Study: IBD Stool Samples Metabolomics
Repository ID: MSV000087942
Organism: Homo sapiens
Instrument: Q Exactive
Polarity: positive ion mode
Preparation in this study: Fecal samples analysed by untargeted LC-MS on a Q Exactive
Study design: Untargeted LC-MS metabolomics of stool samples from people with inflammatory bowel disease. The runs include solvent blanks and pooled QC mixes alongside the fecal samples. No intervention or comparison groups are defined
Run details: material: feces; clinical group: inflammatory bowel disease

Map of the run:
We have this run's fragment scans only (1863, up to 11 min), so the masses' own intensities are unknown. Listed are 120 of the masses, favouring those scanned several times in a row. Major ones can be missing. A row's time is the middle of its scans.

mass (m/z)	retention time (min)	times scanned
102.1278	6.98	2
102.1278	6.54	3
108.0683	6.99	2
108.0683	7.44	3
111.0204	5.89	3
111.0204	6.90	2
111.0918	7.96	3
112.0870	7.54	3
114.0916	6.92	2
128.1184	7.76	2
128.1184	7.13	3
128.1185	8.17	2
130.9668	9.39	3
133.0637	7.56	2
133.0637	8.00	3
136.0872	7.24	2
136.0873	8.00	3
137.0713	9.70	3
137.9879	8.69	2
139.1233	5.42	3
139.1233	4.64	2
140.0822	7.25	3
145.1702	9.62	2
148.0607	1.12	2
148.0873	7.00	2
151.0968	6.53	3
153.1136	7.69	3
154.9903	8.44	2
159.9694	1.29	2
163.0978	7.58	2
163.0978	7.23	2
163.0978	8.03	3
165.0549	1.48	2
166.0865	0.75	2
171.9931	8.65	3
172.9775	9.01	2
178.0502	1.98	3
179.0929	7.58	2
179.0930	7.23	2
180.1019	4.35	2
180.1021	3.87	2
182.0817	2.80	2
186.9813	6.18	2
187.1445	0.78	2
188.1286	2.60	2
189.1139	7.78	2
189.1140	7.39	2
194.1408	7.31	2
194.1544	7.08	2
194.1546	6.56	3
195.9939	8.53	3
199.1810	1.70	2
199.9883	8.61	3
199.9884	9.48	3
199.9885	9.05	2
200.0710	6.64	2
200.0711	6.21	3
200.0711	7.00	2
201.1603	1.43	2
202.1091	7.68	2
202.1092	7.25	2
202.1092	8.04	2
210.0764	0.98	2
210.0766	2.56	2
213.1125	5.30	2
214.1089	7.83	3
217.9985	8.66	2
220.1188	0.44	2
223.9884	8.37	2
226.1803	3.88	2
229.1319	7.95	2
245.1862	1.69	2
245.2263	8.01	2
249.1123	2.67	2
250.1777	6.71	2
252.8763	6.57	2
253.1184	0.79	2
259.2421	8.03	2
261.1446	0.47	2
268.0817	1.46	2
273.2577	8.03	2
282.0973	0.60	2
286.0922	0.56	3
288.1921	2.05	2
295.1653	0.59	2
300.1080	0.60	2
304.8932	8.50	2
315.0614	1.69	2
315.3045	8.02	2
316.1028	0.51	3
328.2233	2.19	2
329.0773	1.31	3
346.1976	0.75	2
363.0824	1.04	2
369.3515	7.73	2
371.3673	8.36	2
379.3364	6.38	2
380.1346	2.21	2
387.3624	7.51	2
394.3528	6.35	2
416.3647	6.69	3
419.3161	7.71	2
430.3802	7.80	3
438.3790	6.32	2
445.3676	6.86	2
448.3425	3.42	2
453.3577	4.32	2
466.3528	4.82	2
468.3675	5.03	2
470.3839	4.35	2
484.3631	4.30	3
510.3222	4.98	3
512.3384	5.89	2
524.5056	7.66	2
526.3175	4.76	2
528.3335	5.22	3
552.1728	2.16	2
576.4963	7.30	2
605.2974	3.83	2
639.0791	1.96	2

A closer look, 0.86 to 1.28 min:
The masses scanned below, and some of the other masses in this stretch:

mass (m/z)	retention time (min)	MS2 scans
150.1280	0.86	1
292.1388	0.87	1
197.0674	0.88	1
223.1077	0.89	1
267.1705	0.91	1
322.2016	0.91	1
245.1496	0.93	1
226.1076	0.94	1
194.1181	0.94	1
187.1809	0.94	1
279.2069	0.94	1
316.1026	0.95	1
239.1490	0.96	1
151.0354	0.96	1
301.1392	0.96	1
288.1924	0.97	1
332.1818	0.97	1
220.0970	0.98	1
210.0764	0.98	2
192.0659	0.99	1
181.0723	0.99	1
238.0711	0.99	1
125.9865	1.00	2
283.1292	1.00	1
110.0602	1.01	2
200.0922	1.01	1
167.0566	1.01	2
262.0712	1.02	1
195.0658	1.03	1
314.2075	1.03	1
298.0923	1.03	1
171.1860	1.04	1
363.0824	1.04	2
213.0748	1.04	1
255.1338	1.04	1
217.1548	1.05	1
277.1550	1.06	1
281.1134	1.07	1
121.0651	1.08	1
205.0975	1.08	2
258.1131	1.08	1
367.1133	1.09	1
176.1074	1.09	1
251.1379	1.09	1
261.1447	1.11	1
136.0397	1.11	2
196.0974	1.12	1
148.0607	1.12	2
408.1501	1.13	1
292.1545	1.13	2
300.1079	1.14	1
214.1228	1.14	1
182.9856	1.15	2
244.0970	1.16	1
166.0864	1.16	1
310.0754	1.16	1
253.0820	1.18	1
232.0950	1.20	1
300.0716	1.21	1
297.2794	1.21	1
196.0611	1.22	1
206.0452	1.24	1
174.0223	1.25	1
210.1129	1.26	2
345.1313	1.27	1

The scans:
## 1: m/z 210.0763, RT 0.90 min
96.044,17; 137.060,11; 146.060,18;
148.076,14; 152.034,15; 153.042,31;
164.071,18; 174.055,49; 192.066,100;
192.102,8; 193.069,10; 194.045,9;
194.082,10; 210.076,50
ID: Ion C10H12NO4+, likely [M+H]+ of C10H11NO4; structure open.
Possible structures for C10H11NO4 [M+H]+ (probability): CC(=O)CNc1cc(C(=O)O)ccc1O (0.23); other (0.77)
Assigned peaks: 96.044 C5H6NO+ (loss of C5H6O3); 137.060 C8H9O2+ (loss of C2H3NO2); 146.060 C9H8NO+ (loss of CH2O2 + H2O); 148.076 C9H10NO+ (loss of CH2O3); 152.034 C7H6NO3+ (loss of C3H6O); 153.042 C7H7NO3+•; 164.071 C9H10NO2+ (loss of CH2O2); 174.055 C10H8NO2+ (loss of 2 H2O); 192.066 C10H10NO3+ (loss of H2O); 194.045 C9H8NO4+ (loss of CH4); 210.076 C10H12NO4+ (precursor)

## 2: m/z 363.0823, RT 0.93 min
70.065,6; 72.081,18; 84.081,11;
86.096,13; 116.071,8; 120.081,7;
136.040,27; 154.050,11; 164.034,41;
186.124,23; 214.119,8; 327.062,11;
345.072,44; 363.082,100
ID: Tentative composition C16H15N2O8+.
Assigned peaks: 70.065 C4H8N+; 120.081 C8H10N+; 136.040 C7H6NO2+; 154.050 C7H8NO3+; 164.034 C8H6NO3+ (loss of C8H9NO5); 327.062 C16H11N2O6+ (loss of 2 H2O); 345.072 C16H13N2O7+ (loss of H2O); 363.082 C16H15N2O8+ (precursor)

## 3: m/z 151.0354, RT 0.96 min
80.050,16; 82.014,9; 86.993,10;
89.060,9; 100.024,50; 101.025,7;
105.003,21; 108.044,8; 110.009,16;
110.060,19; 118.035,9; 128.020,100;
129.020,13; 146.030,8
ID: Probably not a sample metabolite as such: magnesium adduct ion, MgC5H7N2O2+. A better scan would help confirm this.

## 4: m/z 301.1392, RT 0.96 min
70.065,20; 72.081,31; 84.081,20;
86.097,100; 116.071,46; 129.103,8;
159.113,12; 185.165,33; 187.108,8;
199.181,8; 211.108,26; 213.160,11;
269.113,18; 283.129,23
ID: Tentative composition C13H21N2O6+.
Assigned peaks: 70.065 C4H8N+; 72.081 C4H10N+; 84.081 C5H10N+; 86.097 C5H12N+; 116.071 C5H10NO2+ (loss of C8H11NO4); 129.103 C6H13N2O+ (loss of C7H8O5); 159.113 C7H15N2O2+ (loss of C6H6O4); 185.165 C10H21N2O+ (loss of C3O5); 187.108 C8H15N2O3+ (loss of C5H6O3); 211.108 C10H15N2O3+ (loss of C3H6O3); 213.160 C11H21N2O2+ (loss of C2O4); 269.113 C12H17N2O5+ (loss of CH4O); 283.129 C13H19N2O5+ (loss of H2O)

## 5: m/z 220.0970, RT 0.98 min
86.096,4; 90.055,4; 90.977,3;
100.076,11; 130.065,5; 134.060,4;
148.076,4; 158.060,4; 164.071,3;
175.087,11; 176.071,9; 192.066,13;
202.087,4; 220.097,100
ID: The ion is C12H14NO3+.
Assigned peaks: 90.055 C3H8NO2+ (loss of C9H6O); 100.076 C5H10NO+ (loss of C7H4O2); 130.065 C9H8N+ (loss of C3H6O3); 134.060 C8H8NO+ (loss of C4H6O2); 148.076 C9H10NO+ (loss of C3H4O2); 158.060 C10H8NO+ (loss of C2H6O2); 164.071 C9H10NO2+ (loss of C3H4O); 176.071 C10H10NO2+ (loss of C2H4O); 192.066 C10H10NO3+ (loss of C2H4); 202.087 C12H12NO2+ (loss of H2O); 220.097 C12H14NO3+ (precursor)

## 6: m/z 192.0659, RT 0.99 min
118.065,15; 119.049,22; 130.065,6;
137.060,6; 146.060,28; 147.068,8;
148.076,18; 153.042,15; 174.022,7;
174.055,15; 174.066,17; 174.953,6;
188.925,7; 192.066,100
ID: Elutes with scan 1, and together they fit one molecule, C10H11NO4, as [M+H]+ there and [M+H-H2O]+ here. That would make the ion C10H10NO3+.
Assigned peaks: 118.065 C8H8N+ (loss of C2H2O3); 119.049 C8H7O+ (loss of C2H3NO2); 130.065 C9H8N+ (loss of CH2O3); 137.060 C8H9O2+ (loss of C2HNO); 146.060 C9H8NO+ (loss of CH2O2); 147.068 C9H9NO+•; 148.076 C9H10NO+ (loss of CO2); 153.042 C7H7NO3+•; 174.055 C10H8NO2+ (loss of H2O); 192.066 C10H10NO3+ (precursor)

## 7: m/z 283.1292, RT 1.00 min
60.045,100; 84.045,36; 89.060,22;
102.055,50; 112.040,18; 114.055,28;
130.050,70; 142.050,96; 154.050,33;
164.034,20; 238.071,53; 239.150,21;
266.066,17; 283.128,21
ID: The ion is C13H19N2O5+.
Assigned peaks: 60.045 C2H6NO+; 84.045 C4H6NO+ (loss of C9H13NO4); 89.060 C4H9O2+ (loss of C9H10N2O3); 102.055 C4H8NO2+ (loss of C9H11NO3); 112.040 C5H6NO2+ (loss of C8H13NO3); 114.055 C5H8NO2+ (loss of C8H11NO3); 130.050 C5H8NO3+ (loss of C8H11NO2); 142.050 C6H8NO3+ (loss of C7H11NO2); 154.050 C7H8NO3+ (loss of C6H11NO2); 164.034 C8H6NO3+ (loss of C5H13NO2); 238.071 C11H12NO5+ (loss of C2H7N); 283.128 C13H19N2O5+ (precursor)

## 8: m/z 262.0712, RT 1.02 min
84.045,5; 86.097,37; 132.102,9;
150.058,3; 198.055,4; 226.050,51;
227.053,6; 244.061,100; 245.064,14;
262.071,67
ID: The ion is C13H12NO5+.
Assigned peaks: 84.045 C4H6NO+ (loss of C9H6O4); 198.055 C12H8NO2+ (loss of CH2O2 + H2O); 226.050 C13H8NO3+ (loss of 2 H2O); 244.061 C13H10NO4+ (loss of H2O); 262.071 C13H12NO5+ (precursor)

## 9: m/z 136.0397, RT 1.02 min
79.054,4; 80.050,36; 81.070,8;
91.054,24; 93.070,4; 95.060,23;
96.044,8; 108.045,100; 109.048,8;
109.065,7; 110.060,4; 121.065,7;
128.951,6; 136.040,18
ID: [M+H-H2O]+ of C7H7NO3; best candidate, uncertain: 5-Aminosalicylic acid, Nc1ccc(O)c(C(=O)O)c1. Class: Benzene and substituted derivatives.
Possible structures for C7H7NO3 [M+H-H2O]+ (probability): 5-Aminosalicylic acid, Nc1ccc(O)c(C(=O)O)c1 (0.61); 3-Hydroxyanthranilic acid, Nc1c(O)cccc1C(=O)O (0.06); 3-aminosalicylic acid, Nc1cccc(C(=O)O)c1O (0.04); other (0.29)
Assigned peaks: 80.050 C5H6N+ (loss of C2O2); 108.045 C6H6NO+ (loss of CO); 136.040 C7H6NO2+ (precursor)

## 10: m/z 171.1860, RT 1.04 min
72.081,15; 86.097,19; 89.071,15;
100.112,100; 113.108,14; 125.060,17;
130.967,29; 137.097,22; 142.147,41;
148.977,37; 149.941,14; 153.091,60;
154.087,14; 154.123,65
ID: Ion C10H23N2+, likely [M+H]+ of C10H22N2; structure open. Much of the strong signal is not assigned to this ion.

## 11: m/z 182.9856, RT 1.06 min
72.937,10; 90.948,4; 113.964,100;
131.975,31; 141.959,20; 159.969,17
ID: Reads as inorganic or metal-containing ion.

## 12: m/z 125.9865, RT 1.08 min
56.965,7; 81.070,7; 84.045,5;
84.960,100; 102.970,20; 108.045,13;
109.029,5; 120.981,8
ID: Probably not a sample metabolite as such: calcium adduct ion, CaC3H4NO2+.

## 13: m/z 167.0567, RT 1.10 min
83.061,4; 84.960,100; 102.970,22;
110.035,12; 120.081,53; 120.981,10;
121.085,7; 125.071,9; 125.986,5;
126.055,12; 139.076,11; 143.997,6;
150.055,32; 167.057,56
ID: Tentative composition C6H7N4O2+. Much of the strong signal is not assigned to this ion.

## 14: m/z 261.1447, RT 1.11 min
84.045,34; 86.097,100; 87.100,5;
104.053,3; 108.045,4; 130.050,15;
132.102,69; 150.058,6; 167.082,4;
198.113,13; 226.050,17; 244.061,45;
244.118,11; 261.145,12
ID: Tentatively gamma-Glutamylleucine, CC(C)CC(NC(=O)CCC(N)C(=O)O)C(=O)O or a related isomer (C11H20N2O5, [M+H]+).
Assigned peaks: 84.045 C4H6NO+ (loss of C7H15NO4); 86.097 C5H12N+ (loss of C6H9NO5); 130.050 C5H8NO3+ (loss of C6H13NO2); 132.102 C6H14NO2+ (loss of C5H7NO3); 167.082 C8H11N2O2+; 198.113 C10H16NO3+ (loss of CH5NO2); 244.118 C11H18NO5+ (loss of NH3); 261.145 C11H21N2O5+ (precursor)

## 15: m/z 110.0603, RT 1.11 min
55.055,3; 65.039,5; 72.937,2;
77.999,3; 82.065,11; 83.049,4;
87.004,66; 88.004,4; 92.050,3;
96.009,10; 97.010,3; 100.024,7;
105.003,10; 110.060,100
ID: The ion is C6H8NO+. A better scan would help confirm this.

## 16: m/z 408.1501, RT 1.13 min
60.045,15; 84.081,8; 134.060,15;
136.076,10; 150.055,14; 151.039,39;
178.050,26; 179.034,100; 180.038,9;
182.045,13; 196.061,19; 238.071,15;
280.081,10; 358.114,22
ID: Ion C16H26NO11+, likely [M+H]+ of C16H25NO11; structure open. Class: Organooxygen compounds.
Possible structures for C16H25NO11 [M+H]+ (probability): COC1(C(=O)O)CC(O)C(NC(C)=O)C(C(OC(C)=O)C(O)COC(C)=O)O1 (in silico) (0.07); COC1(C(=O)O)CC(OC(C)=O)C(NC(C)=O)C(C(O)C(O)COC(C)=O)O1 (0.03); other (0.90)
Assigned peaks: 60.045 C2H6NO+; 84.081 C5H10N+; 134.060 C8H8NO+; 136.076 C8H10NO+; 150.055 C8H8NO2+; 151.039 C8H7O3+; 178.050 C9H8NO3+; 179.034 C9H7O4+; 182.045 C8H8NO4+; 196.061 C9H10NO4+; 280.081 C13H14NO6+; 358.114 C15H20NO9+

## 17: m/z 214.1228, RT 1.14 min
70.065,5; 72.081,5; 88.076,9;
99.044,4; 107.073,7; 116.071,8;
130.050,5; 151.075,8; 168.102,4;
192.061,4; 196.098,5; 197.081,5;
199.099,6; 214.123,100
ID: Tentative composition C14H16NO+.

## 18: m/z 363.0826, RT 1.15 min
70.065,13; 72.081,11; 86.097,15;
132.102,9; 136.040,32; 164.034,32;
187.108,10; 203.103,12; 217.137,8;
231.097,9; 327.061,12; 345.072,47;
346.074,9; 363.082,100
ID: Mass differences fit H2O to 345.072, 2 H2O to 327.061. Fragments with one fitting formula: 132.102 C6H14NO2+, 86.097 C5H12N+, 72.081 C4H10N+, 70.065 C4H8N+. No confident formula. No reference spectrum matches.

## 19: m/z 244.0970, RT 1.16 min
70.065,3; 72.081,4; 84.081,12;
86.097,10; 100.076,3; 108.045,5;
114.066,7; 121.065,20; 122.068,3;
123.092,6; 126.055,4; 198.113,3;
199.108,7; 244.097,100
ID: Tentative composition C14H14NO3+.

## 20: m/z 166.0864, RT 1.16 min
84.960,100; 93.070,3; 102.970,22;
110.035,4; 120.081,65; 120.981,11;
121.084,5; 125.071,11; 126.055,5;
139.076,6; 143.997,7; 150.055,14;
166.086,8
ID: The ion is C9H12NO2+. Much of the strong signal is not assigned to this ion.

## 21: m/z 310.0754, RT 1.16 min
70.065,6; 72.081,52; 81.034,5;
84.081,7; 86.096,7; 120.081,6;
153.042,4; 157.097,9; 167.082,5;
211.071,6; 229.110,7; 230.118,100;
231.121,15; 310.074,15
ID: Mass differences fit SO3 to 230.118. Fragments with one fitting formula: 120.081 C8H10N+, 86.096 C5H12N+, 84.081 C5H10N+, 72.081 C4H10N+, 70.065 C4H8N+. Ranked ion formulas (unconfirmed): C14H16NO5S+ 0.23. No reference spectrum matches.

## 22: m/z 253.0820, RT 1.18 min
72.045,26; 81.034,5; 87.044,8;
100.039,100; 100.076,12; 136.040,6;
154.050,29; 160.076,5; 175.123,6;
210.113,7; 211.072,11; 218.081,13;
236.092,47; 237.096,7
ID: Ion C11H13N2O5+, likely [M+H]+ of C11H12N2O5; structure open.
Possible structures for C11H12N2O5 [M+H]+ (probability): 5-[(2-acetamidoacetyl)amino]-2-hydroxybenzoic acid, CC(=O)NCC(=O)Nc1ccc(O)c(C(=O)O)c1 (0.25); 2-[(2-acetamidoacetyl)amino]-5-hydroxybenzoic acid, CC(=O)NCC(=O)Nc1ccc(O)cc1C(=O)O (0.04); other (0.71)
Assigned peaks: 72.045 C3H6NO+ (loss of C8H7NO4); 81.034 C5H5O+ (loss of C6H8N2O4); 87.044 C4H7O2+ (loss of C7H6N2O3); 100.039 C4H6NO2+ (loss of C7H7NO3); 100.076 C5H10NO+ (loss of C6H3NO4); 136.040 C7H6NO2+ (loss of C4H7NO3); 154.050 C7H8NO3+ (loss of C4H5NO2); 160.076 C10H10NO+ (loss of CH3NO4); 211.072 C9H11N2O4+ (loss of C2H2O)

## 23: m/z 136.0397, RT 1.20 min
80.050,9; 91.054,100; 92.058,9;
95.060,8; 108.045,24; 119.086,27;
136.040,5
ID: Tentative composition C7H6NO2+. Possibly formed in the source. Much of the strong signal is not assigned to this ion.

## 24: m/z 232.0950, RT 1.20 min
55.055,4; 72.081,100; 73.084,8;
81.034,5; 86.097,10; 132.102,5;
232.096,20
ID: The ion is C11H15NNaO3+. This ion alone may not settle the call.
Assigned peaks: 55.055 C4H7+ (loss of C7H8NNaO3); 72.081 C4H10N+ (loss of C7H5NaO3); 81.034 C5H5O+ (loss of C6H10NNaO2); 86.097 C5H12N+ (loss of C6H3NaO3); 232.096 C11H15NNaO3+ (precursor)

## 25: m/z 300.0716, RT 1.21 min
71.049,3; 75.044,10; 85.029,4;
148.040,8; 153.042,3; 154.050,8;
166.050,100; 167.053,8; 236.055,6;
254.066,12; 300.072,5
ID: Ion C12H14NO8+, likely [M+H]+ of C12H13NO8; structure open.
Assigned peaks: 75.044 C3H7O2+; 85.029 C4H5O2+; 148.040 C8H6NO2+ (loss of C4H8O6); 154.050 C7H8NO3+ (loss of C5H6O5); 166.050 C8H8NO3+ (loss of C4H6O5); 236.055 C11H10NO5+ (loss of CH2O2 + H2O); 254.066 C11H12NO6+ (loss of CH2O2); 300.072 C12H14NO8+ (precursor)

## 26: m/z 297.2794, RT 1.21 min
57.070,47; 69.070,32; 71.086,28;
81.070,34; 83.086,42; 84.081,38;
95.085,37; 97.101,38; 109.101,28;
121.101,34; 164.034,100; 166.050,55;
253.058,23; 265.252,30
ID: Mass differences fit CH4O to 265.252. Fragments with one fitting formula: 109.101 C8H13+, 97.101 C7H13+, 95.085 C7H11+, 84.081 C5H10N+, 83.086 C6H11+, 81.070 C6H9+, 71.086 C5H11+, 69.070 C5H9+, 57.070 C4H9+. No confident formula. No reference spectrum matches.

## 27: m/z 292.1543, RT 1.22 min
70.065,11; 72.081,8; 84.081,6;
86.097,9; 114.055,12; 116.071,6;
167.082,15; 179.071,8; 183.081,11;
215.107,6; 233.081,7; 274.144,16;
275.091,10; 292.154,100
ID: Ion C16H22NO4+, likely [M+H]+ of C16H21NO4; structure open.
Assigned peaks: 70.065 C4H8N+; 72.081 C4H10N+; 84.081 C5H10N+; 86.097 C5H12N+; 114.055 C5H8NO2+ (loss of C11H14O2); 116.071 C5H10NO2+ (loss of C11H12O2); 179.071 C10H11O3+ (loss of C6H11NO); 183.081 C13H11O+; 215.107 C14H15O2+ (loss of C2H7NO2); 233.081 C13H13O4+ (loss of C3H9N); 274.144 C16H20NO3+ (loss of H2O); 292.154 C16H22NO4+ (precursor)

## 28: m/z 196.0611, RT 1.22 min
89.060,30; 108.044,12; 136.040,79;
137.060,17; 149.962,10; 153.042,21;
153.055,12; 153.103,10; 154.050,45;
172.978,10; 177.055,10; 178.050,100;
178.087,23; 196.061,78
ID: Likely N-Acetyl Mesalazine, CC(=O)Nc1ccc(O)c(C(=O)O)c1 (C9H9NO4, [M+H]+). Class: Benzene and substituted derivatives.
Possible structures for C9H9NO4 [M+H]+ (probability): N-Acetyl Mesalazine, CC(=O)Nc1ccc(O)c(C(=O)O)c1 (0.87); other (0.13)
Assigned peaks: 108.044 C6H6NO+ (loss of C3H4O3); 136.040 C7H6NO2+ (loss of C2H4O2); 137.060 C8H9O2+ (loss of CHNO2); 153.042 C7H7NO3+•; 153.055 C8H9O3+ (loss of HNCO); 154.050 C7H8NO3+ (loss of C2H2O); 178.050 C9H8NO3+ (loss of H2O); 196.061 C9H10NO4+ (precursor)

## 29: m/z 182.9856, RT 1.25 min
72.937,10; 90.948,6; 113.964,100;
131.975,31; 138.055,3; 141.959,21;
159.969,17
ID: Reads as inorganic or metal-containing ion.

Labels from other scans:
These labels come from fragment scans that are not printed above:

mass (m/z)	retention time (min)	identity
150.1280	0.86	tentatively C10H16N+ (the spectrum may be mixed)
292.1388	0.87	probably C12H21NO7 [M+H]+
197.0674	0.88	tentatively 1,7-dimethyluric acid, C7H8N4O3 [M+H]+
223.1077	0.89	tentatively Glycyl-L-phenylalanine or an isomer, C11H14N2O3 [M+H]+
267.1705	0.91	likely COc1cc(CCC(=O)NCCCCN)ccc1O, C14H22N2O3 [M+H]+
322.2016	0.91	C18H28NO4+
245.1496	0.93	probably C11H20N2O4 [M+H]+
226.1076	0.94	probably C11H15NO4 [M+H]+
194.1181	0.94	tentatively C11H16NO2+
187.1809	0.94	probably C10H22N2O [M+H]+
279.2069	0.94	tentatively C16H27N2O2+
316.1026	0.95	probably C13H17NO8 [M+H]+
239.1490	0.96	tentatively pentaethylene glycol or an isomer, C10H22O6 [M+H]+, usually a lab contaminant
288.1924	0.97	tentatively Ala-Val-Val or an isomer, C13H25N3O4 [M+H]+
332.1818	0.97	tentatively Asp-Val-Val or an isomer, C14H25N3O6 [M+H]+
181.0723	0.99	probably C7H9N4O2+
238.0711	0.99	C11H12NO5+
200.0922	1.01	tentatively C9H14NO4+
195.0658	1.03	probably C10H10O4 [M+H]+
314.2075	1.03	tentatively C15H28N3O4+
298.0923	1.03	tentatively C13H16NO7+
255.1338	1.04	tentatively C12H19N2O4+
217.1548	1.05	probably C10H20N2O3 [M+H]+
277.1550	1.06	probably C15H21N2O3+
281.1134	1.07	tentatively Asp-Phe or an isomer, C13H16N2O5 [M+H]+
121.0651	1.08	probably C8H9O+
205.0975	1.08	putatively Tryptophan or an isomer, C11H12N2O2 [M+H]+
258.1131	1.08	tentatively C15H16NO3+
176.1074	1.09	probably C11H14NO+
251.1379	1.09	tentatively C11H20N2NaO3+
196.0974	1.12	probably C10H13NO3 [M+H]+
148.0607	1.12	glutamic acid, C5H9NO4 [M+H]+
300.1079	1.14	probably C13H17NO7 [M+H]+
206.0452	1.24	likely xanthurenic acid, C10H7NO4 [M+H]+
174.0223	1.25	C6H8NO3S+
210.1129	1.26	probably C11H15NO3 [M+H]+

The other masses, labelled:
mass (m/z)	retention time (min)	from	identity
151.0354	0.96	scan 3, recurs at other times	probably a magnesium adduct ion (perhaps background, or a peak's tail)
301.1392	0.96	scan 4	tentatively C13H21N2O6+
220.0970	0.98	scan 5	C12H14NO3+
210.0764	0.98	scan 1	probably C10H11NO4 [M+H]+
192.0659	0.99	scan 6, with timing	probably [M+H-H2O]+ of the molecule that gives 210.0764 (C10H11NO4)
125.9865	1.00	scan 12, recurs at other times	probably a calcium adduct ion (perhaps background, or a peak's tail)
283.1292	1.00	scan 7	C13H19N2O5+
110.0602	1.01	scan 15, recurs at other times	probably C6H8NO+ (perhaps background, or a peak's tail)
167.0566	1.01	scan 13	tentatively C6H7N4O2+ (the spectrum may be mixed)
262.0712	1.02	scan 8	C13H12NO5+
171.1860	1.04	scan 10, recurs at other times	probably C10H22N2 [M+H]+ (the spectrum may be mixed) (perhaps background, or a peak's tail)
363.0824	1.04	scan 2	tentatively C16H15N2O8+
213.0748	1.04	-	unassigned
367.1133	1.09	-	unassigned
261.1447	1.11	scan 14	tentatively gamma-Glutamylleucine or an isomer, C11H20N2O5 [M+H]+
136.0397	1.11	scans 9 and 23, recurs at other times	tentatively 5-Aminosalicylic acid, C7H7NO3 [M+H-H2O]+ (perhaps background, or a peak's tail)
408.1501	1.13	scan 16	probably C16H25NO11 [M+H]+
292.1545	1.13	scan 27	probably C16H21NO4 [M+H]+
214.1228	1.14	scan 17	tentatively C14H16NO+
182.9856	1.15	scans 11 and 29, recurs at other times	probably an inorganic or metal-containing ion (perhaps background, or a peak's tail)
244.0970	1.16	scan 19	tentatively C14H14NO3+
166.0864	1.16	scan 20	probably C9H12NO2+ (the spectrum may be mixed)
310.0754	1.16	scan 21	unassigned
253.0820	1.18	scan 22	probably C11H12N2O5 [M+H]+
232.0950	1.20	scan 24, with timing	probably [M+Na]+ of the molecule that gives 210.1129 (C11H15NO3)
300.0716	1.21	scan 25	probably C12H13NO8 [M+H]+
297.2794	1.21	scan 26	unassigned
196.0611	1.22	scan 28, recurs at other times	likely N-Acetyl Mesalazine, C9H9NO4 [M+H]+ (perhaps background, or a peak's tail)
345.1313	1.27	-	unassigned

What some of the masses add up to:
- At 0.98 min, 2 masses probably come from one molecule, C10H11NO4: 210.0764 [M+H]+ and 192.0659 [M+H-H2O]+.
- At 1.26 min, 2 masses probably come from one molecule, C11H15NO3: 210.1129 [M+H]+ and 232.0950 [M+Na]+.